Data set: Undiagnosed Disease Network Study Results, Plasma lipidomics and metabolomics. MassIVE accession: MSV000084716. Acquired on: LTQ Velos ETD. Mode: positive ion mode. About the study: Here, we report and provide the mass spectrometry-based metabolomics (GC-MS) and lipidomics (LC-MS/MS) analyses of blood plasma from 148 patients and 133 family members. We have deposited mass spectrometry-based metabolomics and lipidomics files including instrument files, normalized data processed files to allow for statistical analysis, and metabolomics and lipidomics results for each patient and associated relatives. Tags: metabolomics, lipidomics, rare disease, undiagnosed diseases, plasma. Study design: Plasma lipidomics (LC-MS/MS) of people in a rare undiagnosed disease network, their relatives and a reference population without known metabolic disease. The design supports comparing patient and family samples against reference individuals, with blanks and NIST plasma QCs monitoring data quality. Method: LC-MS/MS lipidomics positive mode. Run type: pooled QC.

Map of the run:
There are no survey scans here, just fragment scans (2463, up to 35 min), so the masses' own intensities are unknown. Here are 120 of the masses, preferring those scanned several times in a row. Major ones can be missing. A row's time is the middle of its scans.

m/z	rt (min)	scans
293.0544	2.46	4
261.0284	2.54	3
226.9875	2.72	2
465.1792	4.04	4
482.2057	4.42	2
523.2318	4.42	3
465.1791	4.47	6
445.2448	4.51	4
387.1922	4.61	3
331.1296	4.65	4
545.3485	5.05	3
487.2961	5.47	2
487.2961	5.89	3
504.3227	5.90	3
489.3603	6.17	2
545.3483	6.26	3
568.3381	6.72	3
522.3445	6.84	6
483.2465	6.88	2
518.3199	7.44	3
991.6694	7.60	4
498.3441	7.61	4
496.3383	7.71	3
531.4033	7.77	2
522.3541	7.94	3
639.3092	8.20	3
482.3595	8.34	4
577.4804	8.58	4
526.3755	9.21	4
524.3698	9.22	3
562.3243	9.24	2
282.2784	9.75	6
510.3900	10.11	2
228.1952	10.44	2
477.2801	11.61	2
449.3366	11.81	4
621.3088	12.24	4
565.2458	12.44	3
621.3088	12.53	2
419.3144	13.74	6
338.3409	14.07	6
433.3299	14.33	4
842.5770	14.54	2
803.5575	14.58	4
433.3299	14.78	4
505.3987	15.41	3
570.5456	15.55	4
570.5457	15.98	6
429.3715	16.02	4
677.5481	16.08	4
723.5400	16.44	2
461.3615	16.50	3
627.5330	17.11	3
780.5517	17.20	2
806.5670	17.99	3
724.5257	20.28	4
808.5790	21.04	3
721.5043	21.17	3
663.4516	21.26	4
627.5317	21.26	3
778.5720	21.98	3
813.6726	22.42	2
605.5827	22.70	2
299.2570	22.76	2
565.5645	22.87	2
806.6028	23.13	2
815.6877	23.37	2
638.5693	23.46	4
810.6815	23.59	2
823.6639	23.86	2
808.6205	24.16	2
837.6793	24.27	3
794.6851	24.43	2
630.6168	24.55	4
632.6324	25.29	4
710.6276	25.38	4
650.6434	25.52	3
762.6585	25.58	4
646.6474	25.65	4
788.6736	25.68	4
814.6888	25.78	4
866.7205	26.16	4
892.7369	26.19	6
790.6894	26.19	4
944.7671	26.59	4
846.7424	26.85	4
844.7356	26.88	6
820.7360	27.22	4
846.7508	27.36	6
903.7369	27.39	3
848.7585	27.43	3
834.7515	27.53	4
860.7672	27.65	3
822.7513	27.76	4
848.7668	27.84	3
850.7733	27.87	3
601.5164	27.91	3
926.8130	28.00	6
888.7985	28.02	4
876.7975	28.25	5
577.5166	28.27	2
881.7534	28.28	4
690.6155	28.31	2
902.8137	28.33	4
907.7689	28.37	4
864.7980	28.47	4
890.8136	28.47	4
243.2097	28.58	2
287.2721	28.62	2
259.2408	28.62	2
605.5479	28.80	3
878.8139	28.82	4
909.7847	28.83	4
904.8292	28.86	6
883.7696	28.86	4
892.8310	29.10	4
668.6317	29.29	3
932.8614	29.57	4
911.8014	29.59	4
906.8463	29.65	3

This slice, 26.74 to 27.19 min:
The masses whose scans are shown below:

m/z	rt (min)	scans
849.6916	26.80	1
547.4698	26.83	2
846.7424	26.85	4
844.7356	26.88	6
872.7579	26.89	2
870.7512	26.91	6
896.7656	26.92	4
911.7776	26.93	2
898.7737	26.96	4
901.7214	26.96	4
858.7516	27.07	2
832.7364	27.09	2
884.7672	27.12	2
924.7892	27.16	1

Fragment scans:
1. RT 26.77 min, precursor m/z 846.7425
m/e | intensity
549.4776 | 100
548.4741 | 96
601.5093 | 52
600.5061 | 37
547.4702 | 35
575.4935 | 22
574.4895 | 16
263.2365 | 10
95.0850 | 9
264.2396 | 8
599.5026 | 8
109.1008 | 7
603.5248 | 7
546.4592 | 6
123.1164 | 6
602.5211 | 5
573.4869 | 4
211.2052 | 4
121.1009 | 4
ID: Composition C53H98NO6+; not identified further. The selected precursor is its M+2 isotope peak.

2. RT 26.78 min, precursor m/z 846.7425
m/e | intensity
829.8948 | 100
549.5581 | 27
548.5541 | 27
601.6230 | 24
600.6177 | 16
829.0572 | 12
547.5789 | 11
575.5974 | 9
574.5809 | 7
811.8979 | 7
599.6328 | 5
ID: Best ion formula, uncertain: C53H98NO6+. The selected precursor is its M+2 isotope peak.

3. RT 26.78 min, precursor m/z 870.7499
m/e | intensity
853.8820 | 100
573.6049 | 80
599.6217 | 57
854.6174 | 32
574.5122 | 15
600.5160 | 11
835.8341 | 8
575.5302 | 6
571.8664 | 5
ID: Composition C55H100NO6+; not identified further. This scan alone may not settle the call.

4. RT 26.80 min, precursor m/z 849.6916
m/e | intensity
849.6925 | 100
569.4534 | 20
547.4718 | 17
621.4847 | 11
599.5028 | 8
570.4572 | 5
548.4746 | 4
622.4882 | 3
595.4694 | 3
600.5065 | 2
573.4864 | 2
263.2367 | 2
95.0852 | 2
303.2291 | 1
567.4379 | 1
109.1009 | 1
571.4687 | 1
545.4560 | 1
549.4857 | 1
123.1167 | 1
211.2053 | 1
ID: Best ion formula, uncertain: C53H94NaO6+.
Annotated peaks: 849.6925 precursor; 621.4847 C39H66NaO4+; 599.5028 C39H67O4+; 573.4864 C37H65O4+; 547.4718 C35H63O4+; 545.4560 C35H61O4+; 303.2291 C18H32NaO2+; 263.2367 C18H31O+; 211.2053 C14H27O+; 123.1167 C9H15+; 109.1009 C8H13+; 95.0852 C7H11+

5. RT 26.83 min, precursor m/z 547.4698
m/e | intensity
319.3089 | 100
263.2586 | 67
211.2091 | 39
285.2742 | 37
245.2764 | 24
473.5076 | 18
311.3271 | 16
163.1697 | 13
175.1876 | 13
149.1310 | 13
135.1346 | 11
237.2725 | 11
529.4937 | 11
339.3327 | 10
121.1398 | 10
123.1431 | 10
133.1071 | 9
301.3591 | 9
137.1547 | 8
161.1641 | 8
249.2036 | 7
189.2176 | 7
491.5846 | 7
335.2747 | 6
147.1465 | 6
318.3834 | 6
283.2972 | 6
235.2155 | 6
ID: Composition C35H63O4+; not identified further. This scan alone may not settle the call.

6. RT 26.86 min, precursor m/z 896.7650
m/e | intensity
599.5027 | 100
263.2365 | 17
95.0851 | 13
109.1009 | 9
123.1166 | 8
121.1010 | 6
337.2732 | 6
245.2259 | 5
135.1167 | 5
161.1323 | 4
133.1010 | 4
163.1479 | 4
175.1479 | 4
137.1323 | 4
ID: Level 3: TG 54:6 | C57H98O6 | [M+NH4]+.
Annotated peaks: 599.5027 C39H67O4+; 337.2732 C21H37O3+; 263.2365 C18H31O+; 245.2259 C18H29+; 175.1479 C13H19+; 163.1479 C12H19+; 161.1323 C12H17+; 137.1323 C10H17+; 135.1167 C10H15+; 133.1010 C10H13+; 123.1166 C9H15+; 121.1010 C9H13+; 109.1009 C8H13+; 95.0851 C7H11+

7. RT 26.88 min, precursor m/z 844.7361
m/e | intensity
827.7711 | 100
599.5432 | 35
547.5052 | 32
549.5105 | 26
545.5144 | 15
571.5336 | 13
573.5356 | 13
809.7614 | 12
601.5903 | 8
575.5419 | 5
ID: Composition C53H98NO6+; not identified further. This scan alone may not settle the call.

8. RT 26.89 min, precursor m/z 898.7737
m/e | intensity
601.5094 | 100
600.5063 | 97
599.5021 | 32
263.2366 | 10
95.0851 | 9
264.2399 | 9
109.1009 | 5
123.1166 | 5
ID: Composition C57H102NO6+; not identified further. The selected precursor is its M+2 isotope peak.

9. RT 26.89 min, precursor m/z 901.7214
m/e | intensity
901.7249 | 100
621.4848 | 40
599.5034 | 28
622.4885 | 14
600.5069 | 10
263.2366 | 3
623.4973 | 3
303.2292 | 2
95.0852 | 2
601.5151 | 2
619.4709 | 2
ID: Appears at about the same time as scan 6, and together they fit one molecule, C57H98O6, as [M+NH4]+ there and [M+Na]+ here. The ion is then C57H98NaO6+.
Annotated peaks: 901.7249 precursor; 623.4973 C39H68NaO4+; 619.4709 C41H63O4+; 601.5151 C37H70NaO4+; 599.5034 C39H67O4+; 303.2292 C18H32NaO2+; 263.2366 C18H31O+; 95.0852 C7H11+

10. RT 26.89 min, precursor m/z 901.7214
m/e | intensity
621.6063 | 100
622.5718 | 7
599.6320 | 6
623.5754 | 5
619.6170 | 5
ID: Elutes with scan 6, and the two masses fit one molecule, C57H98O6, as [M+NH4]+ there and [M+Na]+ here. The ion is then C57H98NaO6+.

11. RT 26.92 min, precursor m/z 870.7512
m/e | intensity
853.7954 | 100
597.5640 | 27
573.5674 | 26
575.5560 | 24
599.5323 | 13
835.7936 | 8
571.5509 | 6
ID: Composition C55H100NO6+; not identified further. This scan alone may not settle the call. Some main peaks are unassigned, so the spectrum may be mixed.

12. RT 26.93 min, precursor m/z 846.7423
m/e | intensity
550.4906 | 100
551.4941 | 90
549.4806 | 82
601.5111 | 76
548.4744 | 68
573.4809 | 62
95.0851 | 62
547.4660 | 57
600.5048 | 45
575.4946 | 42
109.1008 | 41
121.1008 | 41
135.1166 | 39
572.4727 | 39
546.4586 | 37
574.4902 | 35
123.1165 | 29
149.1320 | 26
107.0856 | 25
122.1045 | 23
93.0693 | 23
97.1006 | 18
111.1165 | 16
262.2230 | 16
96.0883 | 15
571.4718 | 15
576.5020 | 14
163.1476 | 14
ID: Best ion formula, uncertain: C53H98NO6+. The selected precursor is its M+2 isotope peak.

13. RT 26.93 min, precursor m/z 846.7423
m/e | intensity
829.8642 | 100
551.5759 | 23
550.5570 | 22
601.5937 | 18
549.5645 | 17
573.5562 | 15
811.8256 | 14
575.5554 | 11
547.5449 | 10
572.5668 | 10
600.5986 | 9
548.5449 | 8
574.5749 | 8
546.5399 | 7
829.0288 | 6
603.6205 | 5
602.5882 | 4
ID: Best ion formula, uncertain: C53H98NO6+. The selected precursor is its M+2 isotope peak.

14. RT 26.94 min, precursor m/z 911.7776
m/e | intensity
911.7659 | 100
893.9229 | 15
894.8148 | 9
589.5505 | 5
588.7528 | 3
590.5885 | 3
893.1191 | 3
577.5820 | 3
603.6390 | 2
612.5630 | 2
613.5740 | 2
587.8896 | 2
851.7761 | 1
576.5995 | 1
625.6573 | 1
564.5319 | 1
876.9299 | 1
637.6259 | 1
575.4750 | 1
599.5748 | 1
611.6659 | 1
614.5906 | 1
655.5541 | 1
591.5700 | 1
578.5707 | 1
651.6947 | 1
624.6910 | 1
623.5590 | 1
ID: Best ion formula, uncertain: C57H103N2O6+. This ion alone may not settle the call.

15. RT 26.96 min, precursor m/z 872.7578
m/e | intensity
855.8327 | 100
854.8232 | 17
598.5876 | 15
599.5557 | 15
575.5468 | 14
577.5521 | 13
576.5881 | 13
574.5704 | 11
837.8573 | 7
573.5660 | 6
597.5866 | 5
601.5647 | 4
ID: Composition C55H100NO6+; not identified further. The selected precursor is its M+2 isotope peak.

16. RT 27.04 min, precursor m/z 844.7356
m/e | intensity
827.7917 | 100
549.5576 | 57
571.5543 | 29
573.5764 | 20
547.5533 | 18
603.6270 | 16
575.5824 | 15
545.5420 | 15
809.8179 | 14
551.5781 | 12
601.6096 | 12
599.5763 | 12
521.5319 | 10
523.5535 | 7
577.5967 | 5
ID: Composition C53H98NO6+; not identified further. This scan alone may not settle the call.

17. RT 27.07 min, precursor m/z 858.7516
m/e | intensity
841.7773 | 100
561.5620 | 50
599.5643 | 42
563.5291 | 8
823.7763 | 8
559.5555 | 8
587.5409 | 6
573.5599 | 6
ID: Best ion formula, uncertain: C54H100NO6+. Some main peaks are unassigned, so the spectrum may be mixed.

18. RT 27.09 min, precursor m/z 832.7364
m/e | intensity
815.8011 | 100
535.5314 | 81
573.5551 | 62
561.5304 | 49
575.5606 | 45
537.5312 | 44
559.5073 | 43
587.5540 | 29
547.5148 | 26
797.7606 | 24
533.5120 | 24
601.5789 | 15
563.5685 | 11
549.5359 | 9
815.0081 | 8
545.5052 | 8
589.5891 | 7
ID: Best ion formula, uncertain: C52H98NO6+.

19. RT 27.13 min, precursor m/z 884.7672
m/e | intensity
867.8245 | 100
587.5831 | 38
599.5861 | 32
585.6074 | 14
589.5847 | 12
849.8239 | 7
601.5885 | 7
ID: Best ion formula, uncertain: C56H102NO6+. Some main peaks are unassigned, so the spectrum may be mixed.

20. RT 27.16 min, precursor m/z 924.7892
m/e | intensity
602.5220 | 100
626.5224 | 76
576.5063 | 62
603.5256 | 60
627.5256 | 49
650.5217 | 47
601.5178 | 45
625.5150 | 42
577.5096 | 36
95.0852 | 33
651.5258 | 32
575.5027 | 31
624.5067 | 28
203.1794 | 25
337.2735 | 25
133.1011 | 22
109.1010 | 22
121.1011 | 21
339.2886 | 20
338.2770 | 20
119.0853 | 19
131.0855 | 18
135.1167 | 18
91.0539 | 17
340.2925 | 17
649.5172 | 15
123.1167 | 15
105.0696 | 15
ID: Composition C59H104NO6+; not identified further. The selected precursor is its M+2 isotope peak.

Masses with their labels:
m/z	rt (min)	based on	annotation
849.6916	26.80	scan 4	tentatively C53H94NaO6+
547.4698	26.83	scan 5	probably C35H63O4+
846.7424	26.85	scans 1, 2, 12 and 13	perhaps an isotope peak of C53H98NO6+
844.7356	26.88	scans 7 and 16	probably C53H98NO6+
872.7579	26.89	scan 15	perhaps an isotope peak of C55H100NO6+
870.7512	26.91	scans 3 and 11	probably C55H100NO6+
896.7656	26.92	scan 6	TG 54:6, C57H98O6 [M+NH4]+
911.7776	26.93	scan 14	tentatively C57H103N2O6+
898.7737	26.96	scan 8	perhaps an isotope peak of C57H102NO6+
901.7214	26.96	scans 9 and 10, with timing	probably [M+Na]+ of the molecule that gives 896.7656 (TG 54:6)
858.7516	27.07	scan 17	tentatively C54H100NO6+ (the spectrum may be mixed)
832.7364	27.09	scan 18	tentatively C52H98NO6+
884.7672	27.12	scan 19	tentatively C56H102NO6+ (the spectrum may be mixed)
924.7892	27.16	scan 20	perhaps an isotope peak of C59H104NO6+

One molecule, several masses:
- At 26.92 min, 2 masses probably come from one molecule, TG 54:6 (C57H98O6): 896.7656 [M+NH4]+ and 901.7214 [M+Na]+.